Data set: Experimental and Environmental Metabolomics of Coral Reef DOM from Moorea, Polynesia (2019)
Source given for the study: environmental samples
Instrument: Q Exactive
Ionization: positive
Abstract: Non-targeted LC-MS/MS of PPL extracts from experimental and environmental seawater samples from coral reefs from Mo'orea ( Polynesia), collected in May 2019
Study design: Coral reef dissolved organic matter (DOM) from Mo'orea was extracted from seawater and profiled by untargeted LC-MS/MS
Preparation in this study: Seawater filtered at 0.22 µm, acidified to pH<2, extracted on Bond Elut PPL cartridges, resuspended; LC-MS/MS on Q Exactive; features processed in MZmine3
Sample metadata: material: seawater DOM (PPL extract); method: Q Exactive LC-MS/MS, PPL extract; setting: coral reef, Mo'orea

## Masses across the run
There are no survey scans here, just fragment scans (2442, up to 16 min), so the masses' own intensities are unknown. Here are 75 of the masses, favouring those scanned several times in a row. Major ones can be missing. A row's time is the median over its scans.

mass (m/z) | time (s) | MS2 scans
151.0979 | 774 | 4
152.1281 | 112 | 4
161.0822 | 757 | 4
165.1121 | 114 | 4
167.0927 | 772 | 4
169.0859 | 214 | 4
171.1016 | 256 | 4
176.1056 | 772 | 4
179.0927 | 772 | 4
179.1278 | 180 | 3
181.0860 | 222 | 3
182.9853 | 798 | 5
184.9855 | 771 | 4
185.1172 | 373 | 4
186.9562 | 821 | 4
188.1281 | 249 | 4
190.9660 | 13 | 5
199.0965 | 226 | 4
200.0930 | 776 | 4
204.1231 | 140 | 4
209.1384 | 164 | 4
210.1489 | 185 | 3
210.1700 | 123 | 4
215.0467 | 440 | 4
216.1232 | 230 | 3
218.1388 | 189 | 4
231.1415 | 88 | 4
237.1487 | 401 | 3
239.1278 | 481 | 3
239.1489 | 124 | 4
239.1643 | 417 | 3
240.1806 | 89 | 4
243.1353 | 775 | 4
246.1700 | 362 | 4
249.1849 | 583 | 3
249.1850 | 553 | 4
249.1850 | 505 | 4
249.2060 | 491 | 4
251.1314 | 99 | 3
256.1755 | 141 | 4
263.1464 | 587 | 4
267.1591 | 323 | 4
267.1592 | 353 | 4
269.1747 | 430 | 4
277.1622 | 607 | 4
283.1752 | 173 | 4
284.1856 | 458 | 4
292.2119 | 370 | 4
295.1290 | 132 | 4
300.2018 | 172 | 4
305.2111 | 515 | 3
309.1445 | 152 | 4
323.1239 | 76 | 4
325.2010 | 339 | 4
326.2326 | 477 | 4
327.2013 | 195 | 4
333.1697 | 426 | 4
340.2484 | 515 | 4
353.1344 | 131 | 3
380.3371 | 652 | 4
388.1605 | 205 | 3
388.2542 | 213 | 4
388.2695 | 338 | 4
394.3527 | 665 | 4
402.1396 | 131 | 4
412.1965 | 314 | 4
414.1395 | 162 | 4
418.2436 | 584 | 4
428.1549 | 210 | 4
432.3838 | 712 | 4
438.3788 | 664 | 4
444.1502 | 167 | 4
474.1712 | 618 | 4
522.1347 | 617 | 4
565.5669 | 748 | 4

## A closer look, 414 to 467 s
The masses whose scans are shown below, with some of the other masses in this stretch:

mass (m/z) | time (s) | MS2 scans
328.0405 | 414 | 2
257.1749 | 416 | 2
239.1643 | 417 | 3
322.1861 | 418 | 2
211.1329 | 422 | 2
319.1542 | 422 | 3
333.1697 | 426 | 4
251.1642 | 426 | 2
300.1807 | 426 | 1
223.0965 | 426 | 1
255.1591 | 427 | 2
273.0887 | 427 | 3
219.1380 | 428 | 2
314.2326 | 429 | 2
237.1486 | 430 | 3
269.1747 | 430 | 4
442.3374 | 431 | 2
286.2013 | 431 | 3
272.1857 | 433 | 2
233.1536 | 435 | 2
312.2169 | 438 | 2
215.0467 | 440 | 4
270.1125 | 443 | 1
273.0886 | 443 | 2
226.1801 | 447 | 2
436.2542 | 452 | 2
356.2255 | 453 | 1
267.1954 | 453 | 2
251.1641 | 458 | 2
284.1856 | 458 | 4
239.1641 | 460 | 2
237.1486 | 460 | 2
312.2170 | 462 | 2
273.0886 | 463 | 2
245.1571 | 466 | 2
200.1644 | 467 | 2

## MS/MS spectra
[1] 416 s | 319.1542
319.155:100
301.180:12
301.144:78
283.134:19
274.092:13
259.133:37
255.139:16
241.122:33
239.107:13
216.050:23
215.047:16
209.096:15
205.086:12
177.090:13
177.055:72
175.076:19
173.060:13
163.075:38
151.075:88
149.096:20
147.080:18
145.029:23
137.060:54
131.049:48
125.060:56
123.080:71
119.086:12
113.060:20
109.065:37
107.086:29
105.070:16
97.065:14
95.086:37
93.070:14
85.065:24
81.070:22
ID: The ion is C18H23O5+. (p = 1.00).
Peaks: 319.155 precursor; 301.144 C18H21O4+ loss of H2O; 259.133 C16H19O3+ loss of C2H4O2; 255.139 C17H19O2+ loss of CH2O2 + H2O; 241.122 C16H17O2+ loss of C2H6O3; 239.107 C16H15O2+; 209.096 C15H13O+; 205.086 C12H13O3+ loss of C6H10O2; 177.090 C11H13O2+ loss of C7H10O3; 177.055 C10H9O3+ loss of C8H14O2; 175.076 C11H11O2+ loss of C7H12O3; 173.060 C11H9O2+ loss of C7H14O3; 163.075 C10H11O2+ loss of C8H12O3; 151.075 C9H11O2+ loss of C9H12O3; 149.096 C10H13O+ loss of C8H10O4; 147.080 C10H11O+ loss of C8H12O4; 145.029 C9H5O2+ loss of C9H18O3; 137.060 C8H9O2+ loss of C10H14O3; 131.049 C9H7O+ loss of C9H16O4; 125.060 C7H9O2+ loss of C11H14O3; 123.080 C8H11O+ loss of C10H12O4; 119.086 C9H11+; 113.060 C6H9O2+; 109.065 C7H9O+; 107.086 C8H11+; 105.070 C8H9+; 97.065 C6H9O+; 95.086 C7H11+; 93.070 C7H9+; 85.065 C5H9O+; 81.070 C6H9+

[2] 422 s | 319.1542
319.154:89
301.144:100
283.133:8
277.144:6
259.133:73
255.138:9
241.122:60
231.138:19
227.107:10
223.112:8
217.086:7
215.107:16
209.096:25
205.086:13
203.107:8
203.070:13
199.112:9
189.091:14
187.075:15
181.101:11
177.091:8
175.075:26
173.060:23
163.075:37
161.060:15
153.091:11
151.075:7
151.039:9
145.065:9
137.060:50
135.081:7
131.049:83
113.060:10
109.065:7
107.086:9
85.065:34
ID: The ion is C18H23O5+. (p = 0.99).
Peaks: 319.154 precursor; 301.144 C18H21O4+ loss of H2O; 283.133 C18H19O3+ loss of 2 H2O; 277.144 C16H21O4+ loss of C2H2O; 259.133 C16H19O3+ loss of C2H4O2; 255.138 C17H19O2+ loss of CH2O2 + H2O; 241.122 C16H17O2+ loss of C2H6O3; 231.138 C15H19O2+ loss of C3H4O3; 227.107 C15H15O2+ loss of C3H8O3; 223.112 C16H15O+; 217.086 C13H13O3+ loss of C5H10O2; 215.107 C14H15O2+ loss of C4H8O3; 209.096 C15H13O+; 205.086 C12H13O3+ loss of C6H10O2; 203.107 C13H15O2+ loss of C5H8O3; 203.070 C12H11O3+ loss of C6H12O2; 199.112 C14H15O+ loss of C4H8O4; 189.091 C12H13O2+ loss of C6H10O3; 187.075 C12H11O2+ loss of C6H12O3; 181.101 C14H13+ loss of C4H10O5; 177.091 C11H13O2+ loss of C7H10O3; 175.075 C11H11O2+ loss of C7H12O3; 173.060 C11H9O2+ loss of C7H14O3; 163.075 C10H11O2+ loss of C8H12O3; 161.060 C10H9O2+ loss of C8H14O3; 153.091 C9H13O2+ loss of C9H10O3; 151.075 C9H11O2+ loss of C9H12O3; 151.039 C8H7O3+ loss of C10H16O2; 145.065 C10H9O+ loss of C8H14O4; 137.060 C8H9O2+ loss of C10H14O3; 135.081 C9H11O+ loss of C9H12O4; 131.049 C9H7O+ loss of C9H16O4; 113.060 C6H9O2+; 109.065 C7H9O+; 107.086 C8H11+; 85.065 C5H9O+

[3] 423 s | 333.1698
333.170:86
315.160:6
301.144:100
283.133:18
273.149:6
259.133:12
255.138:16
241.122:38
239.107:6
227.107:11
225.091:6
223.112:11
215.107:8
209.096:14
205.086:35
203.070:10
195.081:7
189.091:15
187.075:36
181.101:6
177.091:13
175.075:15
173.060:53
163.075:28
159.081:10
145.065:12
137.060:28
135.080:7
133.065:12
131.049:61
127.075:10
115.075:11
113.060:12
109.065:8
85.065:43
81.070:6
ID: The ion is C19H25O5+. (p = 1.00).
Peaks: 333.170 precursor; 315.160 C19H23O4+ loss of H2O; 301.144 C18H21O4+ loss of CH4O; 283.133 C18H19O3+; 273.149 C17H21O3+ loss of C2H4O2; 259.133 C16H19O3+ loss of C3H6O2; 255.138 C17H19O2+ loss of C2H6O3; 241.122 C16H17O2+ loss of C3H8O3; 239.107 C16H15O2+; 227.107 C15H15O2+ loss of C4H10O3; 223.112 C16H15O+; 215.107 C14H15O2+ loss of C5H10O3; 205.086 C12H13O3+ loss of C7H12O2; 203.070 C12H11O3+ loss of C7H14O2; 189.091 C12H13O2+ loss of C7H12O3; 187.075 C12H11O2+ loss of C7H14O3; 181.101 C14H13+ loss of C5H12O5; 177.091 C11H13O2+ loss of C8H12O3; 175.075 C11H11O2+ loss of C8H14O3; 173.060 C11H9O2+ loss of C8H16O3; 163.075 C10H11O2+ loss of C9H14O3; 159.081 C11H11O+ loss of C8H14O4; 145.065 C10H9O+ loss of C9H16O4; 137.060 C8H9O2+ loss of C11H16O3; 135.080 C9H11O+ loss of C10H14O4; 133.065 C9H9O+; 131.049 C9H7O+; 127.075 C7H11O2+; 115.075 C6H11O2+; 113.060 C6H9O2+; 109.065 C7H9O+; 85.065 C5H9O+; 81.070 C6H9+

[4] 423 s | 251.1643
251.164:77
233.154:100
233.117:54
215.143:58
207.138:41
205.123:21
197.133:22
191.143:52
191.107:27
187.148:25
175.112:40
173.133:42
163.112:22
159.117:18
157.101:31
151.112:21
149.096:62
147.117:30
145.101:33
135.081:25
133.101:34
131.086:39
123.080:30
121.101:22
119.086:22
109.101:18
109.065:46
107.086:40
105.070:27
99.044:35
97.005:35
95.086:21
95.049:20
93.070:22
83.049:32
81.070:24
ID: The ion is C15H23O3+. (p = 1.00).
Peaks: 251.164 precursor; 233.154 C15H21O2+ loss of H2O; 215.143 C15H19O+ loss of 2 H2O; 207.138 C13H19O2+ loss of C2H4O; 205.123 C13H17O2+ loss of C2H6O; 197.133 C15H17+ loss of 3 H2O; 191.143 C13H19O+ loss of C2H4O2; 191.107 C12H15O2+ loss of C3H8O; 187.148 C14H19+ loss of CH2O2 + H2O; 175.112 C12H15O+ loss of C3H8O2; 173.133 C13H17+ loss of C2H6O3; 163.112 C11H15O+ loss of C4H8O2; 159.117 C12H15+ loss of C3H8O3; 157.101 C12H13+; 151.112 C10H15O+ loss of C5H8O2; 149.096 C10H13O+ loss of C5H10O2; 147.117 C11H15+ loss of C4H8O3; 145.101 C11H13+ loss of C4H10O3; 135.081 C9H11O+ loss of C6H12O2; 133.101 C10H13+ loss of C5H10O3; 131.086 C10H11+ loss of C5H12O3; 123.080 C8H11O+ loss of C7H12O2; 121.101 C9H13+ loss of C6H10O3; 119.086 C9H11+ loss of C6H12O3; 109.101 C8H13+ loss of C7H10O3; 109.065 C7H9O+ loss of C8H14O2; 107.086 C8H11+ loss of C7H12O3; 105.070 C8H9+ loss of C7H14O3; 99.044 C5H7O2+ loss of C10H16O; 95.086 C7H11+ loss of C8H12O3; 95.049 C6H7O+ loss of C9H16O2; 93.070 C7H9+ loss of C8H14O3; 83.049 C5H7O+ loss of C10H16O2; 81.070 C6H9+ loss of C9H14O3

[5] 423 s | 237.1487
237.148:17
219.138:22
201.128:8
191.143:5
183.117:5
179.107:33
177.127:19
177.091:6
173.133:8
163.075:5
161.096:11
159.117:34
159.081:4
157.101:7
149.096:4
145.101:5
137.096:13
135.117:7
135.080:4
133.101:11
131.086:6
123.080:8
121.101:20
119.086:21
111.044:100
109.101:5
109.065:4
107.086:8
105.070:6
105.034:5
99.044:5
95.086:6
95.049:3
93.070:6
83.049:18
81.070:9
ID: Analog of 7-methylidene-10-oxo-4-propan-2-ylundec-5-enoic acid (C=C(C=CC(CCC(=O)O)C(C)C)CCC(C)=O); mass difference -16.0313, -CH4. Ion C14H21O3+, neutral C14H20O3. The scaffold is a hypothesis.
Peaks: 237.148 precursor; 219.138 C14H19O2+ loss of H2O; 201.128 C14H17O+ loss of 2 H2O; 183.117 C14H15+ loss of 3 H2O; 179.107 C11H15O2+ loss of C3H6O; 177.127 C12H17O+ loss of C2H4O2; 173.133 C13H17+ loss of CH2O2 + H2O; 163.075 C10H11O2+ loss of C4H10O; 161.096 C11H13O+ loss of C3H8O2; 159.117 C12H15+ loss of C2H6O3; 159.081 C11H11O+; 157.101 C12H13+; 137.096 C9H13O+ loss of C5H8O2; 135.117 C10H15+ loss of C4H6O3; 133.101 C10H13+ loss of C4H8O3; 131.086 C10H11+ loss of C4H10O3; 123.080 C8H11O+ loss of C6H10O2; 121.101 C9H13+ loss of C5H8O3; 119.086 C9H11+ loss of C5H10O3; 111.044 C6H7O2+ loss of C8H14O; 109.101 C8H13+ loss of C6H8O3; 109.065 C7H9O+ loss of C7H12O2; 107.086 C8H11+ loss of C6H10O3; 105.070 C8H9+ loss of C6H12O3; 105.034 C7H5O+ loss of C7H16O2; 99.044 C5H7O2+ loss of C9H14O; 95.086 C7H11+ loss of C7H10O3; 95.049 C6H7O+ loss of C8H14O2; 93.070 C7H9+ loss of C7H12O3; 81.070 C6H9+ loss of C8H12O3

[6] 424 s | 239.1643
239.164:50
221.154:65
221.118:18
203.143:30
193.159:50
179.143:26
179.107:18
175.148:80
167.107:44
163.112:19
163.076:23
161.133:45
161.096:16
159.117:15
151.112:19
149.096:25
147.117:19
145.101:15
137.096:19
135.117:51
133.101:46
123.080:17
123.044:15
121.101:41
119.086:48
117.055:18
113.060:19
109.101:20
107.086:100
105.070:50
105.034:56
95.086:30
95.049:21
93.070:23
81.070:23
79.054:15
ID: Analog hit: 5-hydroxyculmorin | CC1(C)C(O)CCC2(C)C3C(O)CC2(C)C(O)C31 | [M+H-H2O]+ | delta +1.9793 | +O -CH2. That gives C14H23O3+. Treat the relationship as a lead only.
Peaks: 239.164 precursor; 221.154 C14H21O2+ loss of H2O; 203.143 C14H19O+ loss of 2 H2O; 193.159 C13H21O+ loss of CH2O2; 179.143 C12H19O+ loss of C2H4O2; 179.107 C11H15O2+ loss of C3H8O; 175.148 C13H19+ loss of CH2O2 + H2O; 163.112 C11H15O+ loss of C3H8O2; 161.133 C12H17+ loss of C2H6O3; 161.096 C11H13O+; 159.117 C12H15+; 151.112 C10H15O+ loss of C4H8O2; 149.096 C10H13O+ loss of C4H10O2; 147.117 C11H15+ loss of C3H8O3; 145.101 C11H13+; 137.096 C9H13O+ loss of C5H10O2; 135.117 C10H15+ loss of C4H8O3; 133.101 C10H13+ loss of C4H10O3; 123.080 C8H11O+ loss of C6H12O2; 121.101 C9H13+ loss of C5H10O3; 119.086 C9H11+ loss of C5H12O3; 113.060 C6H9O2+ loss of C8H14O; 109.101 C8H13+ loss of C6H10O3; 107.086 C8H11+ loss of C6H12O3; 105.070 C8H9+ loss of C6H14O3; 95.086 C7H11+ loss of C7H12O3; 95.049 C6H7O+ loss of C8H16O2; 93.070 C7H9+ loss of C7H14O3; 81.070 C6H9+ loss of C8H14O3

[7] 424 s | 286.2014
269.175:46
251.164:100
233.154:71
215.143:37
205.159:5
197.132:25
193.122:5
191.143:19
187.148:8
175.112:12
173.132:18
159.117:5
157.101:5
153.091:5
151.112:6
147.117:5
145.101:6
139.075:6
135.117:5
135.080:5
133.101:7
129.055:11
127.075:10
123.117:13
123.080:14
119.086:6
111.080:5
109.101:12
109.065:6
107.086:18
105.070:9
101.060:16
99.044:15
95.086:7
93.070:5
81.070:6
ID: Likely formula C15H24O4 ([M+NH4]+, ion C15H28NO4+). (p = 0.98).
Peaks: 269.175 C15H25O4+ loss of NH3; 251.164 C15H23O3+ loss of H2O + NH3; 233.154 C15H21O2+ loss of 2 H2O + NH3; 215.143 C15H19O+; 205.159 C14H21O+; 197.132 C15H17+; 193.122 C12H17O2+; 191.143 C13H19O+; 187.148 C14H19+; 175.112 C12H15O+; 173.132 C13H17+; 159.117 C12H15+; 157.101 C12H13+; 153.091 C9H13O2+ loss of C6H15NO2; 151.112 C10H15O+ loss of C5H13NO3; 147.117 C11H15+; 145.101 C11H13+; 139.075 C8H11O2+ loss of C7H17NO2; 135.117 C10H15+ loss of C5H13NO4; 135.080 C9H11O+; 133.101 C10H13+; 129.055 C6H9O3+ loss of C9H19NO; 127.075 C7H11O2+ loss of C8H17NO2; 123.117 C9H15+ loss of C6H13NO4; 123.080 C8H11O+ loss of C7H17NO3; 119.086 C9H11+; 111.080 C7H11O+ loss of C8H17NO3; 109.101 C8H13+ loss of C7H15NO4; 109.065 C7H9O+ loss of C8H19NO3; 107.086 C8H11+ loss of C7H17NO4; 105.070 C8H9+; 101.060 C5H9O2+ loss of C10H19NO2; 99.044 C5H7O2+ loss of C10H21NO2; 95.086 C7H11+ loss of C8H17NO4; 93.070 C7H9+ loss of C8H19NO4; 81.070 C6H9+

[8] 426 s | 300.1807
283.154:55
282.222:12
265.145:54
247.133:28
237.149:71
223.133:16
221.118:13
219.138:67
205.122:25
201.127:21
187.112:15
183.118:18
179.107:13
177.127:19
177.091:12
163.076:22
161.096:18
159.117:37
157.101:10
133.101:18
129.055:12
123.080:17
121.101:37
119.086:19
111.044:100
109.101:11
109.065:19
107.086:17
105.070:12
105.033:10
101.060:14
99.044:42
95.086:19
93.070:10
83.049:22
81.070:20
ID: The ion is C15H26NO5+. (p = 1.00).
Peaks: 283.154 C15H23O5+ loss of NH3; 247.133 C15H19O3+ loss of 2 H2O + NH3; 237.149 C14H21O3+ loss of CH5NO2; 223.133 C13H19O3+ loss of C2H7NO2; 221.118 C13H17O3+; 219.138 C14H19O2+; 205.122 C13H17O2+; 201.127 C14H17O+; 187.112 C13H15O+; 183.118 C14H15+; 179.107 C11H15O2+ loss of C4H11NO3; 177.127 C12H17O+ loss of C3H9NO4; 163.076 C10H11O2+; 161.096 C11H13O+; 159.117 C12H15+; 157.101 C12H13+; 133.101 C10H13+ loss of C5H13NO5; 129.055 C6H9O3+ loss of C9H17NO2; 123.080 C8H11O+ loss of C7H15NO4; 121.101 C9H13+ loss of C6H13NO5; 119.086 C9H11+ loss of C6H15NO5; 111.044 C6H7O2+ loss of C9H19NO3; 109.101 C8H13+ loss of C7H13NO5; 109.065 C7H9O+ loss of C8H17NO4; 107.086 C8H11+ loss of C7H15NO5; 105.070 C8H9+ loss of C7H17NO5; 105.033 C7H5O+; 101.060 C5H9O2+ loss of C10H17NO3; 99.044 C5H7O2+; 95.086 C7H11+; 93.070 C7H9+; 83.049 C5H7O+; 81.070 C6H9+

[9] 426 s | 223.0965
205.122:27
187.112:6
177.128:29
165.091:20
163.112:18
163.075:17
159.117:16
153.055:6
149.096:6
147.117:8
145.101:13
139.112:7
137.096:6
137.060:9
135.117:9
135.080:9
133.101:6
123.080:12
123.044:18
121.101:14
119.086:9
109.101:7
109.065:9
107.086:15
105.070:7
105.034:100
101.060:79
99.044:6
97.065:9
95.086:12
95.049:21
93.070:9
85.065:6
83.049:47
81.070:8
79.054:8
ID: Ion formula probably C12H15O4+. The call may need more than this one scan. (p = 0.84).
Peaks: 165.091 C10H13O2+ loss of C2H2O2; 163.075 C10H11O2+ loss of C2H4O2; 153.055 C8H9O3+ loss of C4H6O; 149.096 C10H13O+ loss of C2H2O3; 145.101 C11H13+ loss of CH2O4; 139.112 C9H15O+ loss of C3O3; 137.096 C9H13O+ loss of C3H2O3; 137.060 C8H9O2+ loss of C4H6O2; 135.117 C10H15+ loss of C2O4; 135.080 C9H11O+ loss of C3H4O3; 133.101 C10H13+ loss of C2H2O4; 123.080 C8H11O+ loss of C4H4O3; 123.044 C7H7O2+ loss of C5H8O2; 121.101 C9H13+ loss of C3H2O4; 119.086 C9H11+ loss of C3H4O4; 109.101 C8H13+ loss of C4H2O4; 109.065 C7H9O+ loss of C5H6O3; 107.086 C8H11+ loss of C4H4O4; 105.070 C8H9+ loss of C4H6O4; 105.034 C7H5O+ loss of C5H10O3; 101.060 C5H9O2+ loss of C7H6O2; 99.044 C5H7O2+ loss of C7H8O2; 97.065 C6H9O+ loss of C6H6O3; 95.086 C7H11+ loss of C5H4O4; 95.049 C6H7O+ loss of C6H8O3; 93.070 C7H9+ loss of C5H6O4; 85.065 C5H9O+ loss of C7H6O3; 83.049 C5H7O+ loss of C7H8O3; 81.070 C6H9+ loss of C6H6O4; 79.054 C6H7+ loss of C6H8O4

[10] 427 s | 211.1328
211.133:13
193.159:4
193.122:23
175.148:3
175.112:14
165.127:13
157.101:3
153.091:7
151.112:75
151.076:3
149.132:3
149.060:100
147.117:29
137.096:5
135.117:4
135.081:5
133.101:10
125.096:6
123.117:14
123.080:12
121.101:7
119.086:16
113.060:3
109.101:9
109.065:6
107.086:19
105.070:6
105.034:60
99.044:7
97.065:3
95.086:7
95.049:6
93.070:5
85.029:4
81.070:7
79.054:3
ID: The ion is C12H19O3+. (p = 1.00).
Peaks: 211.133 precursor; 193.122 C12H17O2+ loss of H2O; 175.112 C12H15O+ loss of 2 H2O; 165.127 C11H17O+ loss of CH2O2; 153.091 C9H13O2+ loss of C3H6O; 151.112 C10H15O+ loss of C2H4O2; 149.060 C9H9O2+; 147.117 C11H15+ loss of CH2O2 + H2O; 137.096 C9H13O+ loss of C3H6O2; 135.081 C9H11O+ loss of C3H8O2; 133.101 C10H13+ loss of C2H6O3; 125.096 C8H13O+ loss of C4H6O2; 123.117 C9H15+ loss of C3H4O3; 123.080 C8H11O+ loss of C4H8O2; 121.101 C9H13+ loss of C3H6O3; 119.086 C9H11+ loss of C3H8O3; 109.101 C8H13+ loss of C4H6O3; 109.065 C7H9O+ loss of C5H10O2; 107.086 C8H11+ loss of C4H8O3; 105.070 C8H9+ loss of C4H10O3; 105.034 C7H5O+; 99.044 C5H7O2+ loss of C7H12O; 95.086 C7H11+ loss of C5H8O3; 95.049 C6H7O+ loss of C6H12O2; 93.070 C7H9+ loss of C5H10O3; 81.070 C6H9+ loss of C6H10O3

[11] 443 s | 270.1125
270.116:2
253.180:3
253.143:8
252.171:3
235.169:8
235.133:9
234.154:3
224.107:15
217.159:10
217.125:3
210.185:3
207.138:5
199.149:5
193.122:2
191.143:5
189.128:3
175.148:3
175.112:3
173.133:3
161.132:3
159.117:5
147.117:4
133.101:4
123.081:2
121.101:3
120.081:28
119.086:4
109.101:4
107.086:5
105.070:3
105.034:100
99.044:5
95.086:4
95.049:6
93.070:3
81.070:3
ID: Tentatively N-Benzoyl-l-phenylalanine, O=C(NC(Cc1ccccc1)C(=O)O)c1ccccc1 or a related isomer (C16H15NO3, [M+H]+). (p = 0.63).
Peaks: 224.107 C15H14NO+ loss of CH2O2; 120.081 C8H10N+ loss of C8H6O3; 107.086 C8H11+ loss of C8H5NO3; 105.034 C7H5O+ loss of C9H11NO2; 99.044 C5H7O2+ loss of C11H9NO; 95.086 C7H11+ loss of C9H5NO3; 95.049 C6H7O+ loss of C10H9NO2
Chance of each structure for C16H15NO3 [M+H]+: N-Benzoyl-l-phenylalanine, O=C(NC(Cc1ccccc1)C(=O)O)c1ccccc1 (0.41); other (0.59)

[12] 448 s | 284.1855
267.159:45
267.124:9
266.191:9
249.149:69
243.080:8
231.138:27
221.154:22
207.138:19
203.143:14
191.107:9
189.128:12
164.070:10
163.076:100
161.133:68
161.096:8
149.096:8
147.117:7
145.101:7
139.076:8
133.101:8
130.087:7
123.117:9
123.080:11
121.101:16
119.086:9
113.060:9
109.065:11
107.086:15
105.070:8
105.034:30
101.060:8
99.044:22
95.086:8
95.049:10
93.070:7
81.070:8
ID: Likely formula C15H22O4 ([M+NH4]+, ion C15H26NO4+). (p = 0.98).
Peaks: 267.159 C15H23O4+ loss of NH3; 249.149 C15H21O3+ loss of H2O + NH3; 231.138 C15H19O2+ loss of 2 H2O + NH3; 221.154 C14H21O2+ loss of CH5NO2; 207.138 C13H19O2+ loss of C2H7NO2; 203.143 C14H19O+; 191.107 C12H15O2+; 189.128 C13H17O+; 161.133 C12H17+ loss of C3H9NO4; 149.096 C10H13O+ loss of C5H13NO3; 147.117 C11H15+ loss of C4H11NO4; 145.101 C11H13+; 139.076 C8H11O2+ loss of C7H15NO2; 133.101 C10H13+ loss of C5H13NO4; 123.117 C9H15+ loss of C6H11NO4; 123.080 C8H11O+ loss of C7H15NO3; 121.101 C9H13+ loss of C6H13NO4; 119.086 C9H11+ loss of C6H15NO4; 113.060 C6H9O2+ loss of C9H17NO2; 109.065 C7H9O+ loss of C8H17NO3; 107.086 C8H11+ loss of C7H15NO4; 105.070 C8H9+ loss of C7H17NO4; 105.034 C7H5O+; 101.060 C5H9O2+ loss of C10H17NO2; 99.044 C5H7O2+ loss of C10H19NO2; 95.086 C7H11+ loss of C8H15NO4; 95.049 C6H7O+ loss of C9H19NO3; 93.070 C7H9+ loss of C8H17NO4; 81.070 C6H9+

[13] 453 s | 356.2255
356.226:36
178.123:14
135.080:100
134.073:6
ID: Ranked ion formulas (unconfirmed): C19H34NO3S+ 0.76. The first would be C19H33NO3S as [M+H]+. If C19H34NO3S+: peaks explained: 178.123 C11H16NO+, 135.080 C9H11O+.

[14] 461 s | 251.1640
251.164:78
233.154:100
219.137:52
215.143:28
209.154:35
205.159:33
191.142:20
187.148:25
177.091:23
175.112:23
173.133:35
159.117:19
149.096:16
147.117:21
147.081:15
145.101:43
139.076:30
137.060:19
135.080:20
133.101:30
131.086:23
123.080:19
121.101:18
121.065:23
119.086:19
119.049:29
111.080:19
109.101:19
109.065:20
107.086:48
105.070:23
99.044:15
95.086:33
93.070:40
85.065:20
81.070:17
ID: Likely formula C15H22O3 ([M+H]+, ion C15H23O3+). A better scan would help confirm this. (p = 0.77).
Peaks: 251.164 precursor; 233.154 C15H21O2+ loss of H2O; 219.137 C14H19O2+ loss of CH4O; 215.143 C15H19O+ loss of 2 H2O; 209.154 C13H21O2+ loss of C2H2O; 205.159 C14H21O+ loss of CH2O2; 187.148 C14H19+ loss of CH2O2 + H2O; 177.091 C11H13O2+ loss of C4H10O; 175.112 C12H15O+ loss of C3H8O2; 173.133 C13H17+ loss of C2H6O3; 159.117 C12H15+ loss of C3H8O3; 149.096 C10H13O+ loss of C5H10O2; 147.117 C11H15+ loss of C4H8O3; 147.081 C10H11O+ loss of C5H12O2; 145.101 C11H13+ loss of C4H10O3; 139.076 C8H11O2+ loss of C7H12O; 137.060 C8H9O2+ loss of C7H14O; 135.080 C9H11O+ loss of C6H12O2; 133.101 C10H13+ loss of C5H10O3; 131.086 C10H11+ loss of C5H12O3; 123.080 C8H11O+ loss of C7H12O2; 121.101 C9H13+ loss of C6H10O3; 121.065 C8H9O+ loss of C7H14O2; 119.086 C9H11+ loss of C6H12O3; 119.049 C8H7O+ loss of C7H16O2; 111.080 C7H11O+ loss of C8H12O2; 109.101 C8H13+ loss of C7H10O3; 109.065 C7H9O+ loss of C8H14O2; 107.086 C8H11+ loss of C7H12O3; 105.070 C8H9+ loss of C7H14O3; 99.044 C5H7O2+ loss of C10H16O; 95.086 C7H11+ loss of C8H12O3; 93.070 C7H9+ loss of C8H14O3; 85.065 C5H9O+ loss of C10H14O2; 81.070 C6H9+ loss of C9H14O3

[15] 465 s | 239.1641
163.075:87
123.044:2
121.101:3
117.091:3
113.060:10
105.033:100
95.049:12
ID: Likely formula C14H22O3 ([M+H]+, ion C14H23O3+). (p = 0.84).
Peaks: 113.060 C6H9O2+ loss of C8H14O; 105.033 C7H5O+; 95.049 C6H7O+ loss of C8H16O2

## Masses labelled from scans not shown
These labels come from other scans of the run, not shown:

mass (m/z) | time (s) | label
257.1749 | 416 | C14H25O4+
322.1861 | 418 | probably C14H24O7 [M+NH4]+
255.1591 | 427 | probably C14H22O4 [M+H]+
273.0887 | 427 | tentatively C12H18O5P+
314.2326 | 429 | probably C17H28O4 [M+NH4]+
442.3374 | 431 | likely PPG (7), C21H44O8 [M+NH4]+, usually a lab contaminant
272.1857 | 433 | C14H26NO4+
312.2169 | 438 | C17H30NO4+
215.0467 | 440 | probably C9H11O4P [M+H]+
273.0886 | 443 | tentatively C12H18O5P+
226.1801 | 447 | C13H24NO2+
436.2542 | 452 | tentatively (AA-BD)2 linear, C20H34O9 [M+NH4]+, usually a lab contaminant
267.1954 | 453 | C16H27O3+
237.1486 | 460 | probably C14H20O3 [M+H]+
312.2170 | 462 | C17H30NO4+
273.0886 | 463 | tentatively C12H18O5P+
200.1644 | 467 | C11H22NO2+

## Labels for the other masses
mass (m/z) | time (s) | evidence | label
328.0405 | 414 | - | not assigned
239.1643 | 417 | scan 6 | C14H23O3+
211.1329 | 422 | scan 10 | C12H19O3+
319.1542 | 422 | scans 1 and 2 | C18H23O5+
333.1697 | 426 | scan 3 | C19H25O5+
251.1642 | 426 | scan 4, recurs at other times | C15H23O3+ (perhaps background, or a peak's tail)
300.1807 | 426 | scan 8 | C15H26NO5+
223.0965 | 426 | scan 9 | tentatively C12H15O4+
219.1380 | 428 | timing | probably [M+H-2H2O]+ of the molecule that gives 255.1591 (C14H22O4)
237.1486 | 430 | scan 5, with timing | probably [M+H-H2O]+ of the molecule that gives 255.1591 (C14H22O4)
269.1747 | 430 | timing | probably [M+H]+ of the molecule that gives 286.2013 (C15H24O4)
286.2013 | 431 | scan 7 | probably C15H24O4 [M+NH4]+
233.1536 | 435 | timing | probably [M+H-2H2O]+ of the molecule that gives 286.2013 (C15H24O4)
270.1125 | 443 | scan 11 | tentatively N-Benzoyl-l-phenylalanine or an isomer, C16H15NO3 [M+H]+
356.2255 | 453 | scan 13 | not assigned
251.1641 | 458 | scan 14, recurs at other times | probably C15H22O3 [M+H]+ (perhaps background, or a peak's tail)
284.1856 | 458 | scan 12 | probably C15H22O4 [M+NH4]+
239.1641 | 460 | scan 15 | probably C14H22O3 [M+H]+
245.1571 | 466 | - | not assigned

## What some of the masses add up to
- At 427 s, 3 masses probably come from one molecule, C14H22O4: 255.1591 [M+H]+, 237.1486 [M+H-H2O]+ and 219.1380 [M+H-2H2O]+.
- At 431 s, 3 masses probably come from one molecule, C15H24O4: 286.2013 [M+NH4]+, 269.1747 [M+H]+ and 233.1536 [M+H-2H2O]+.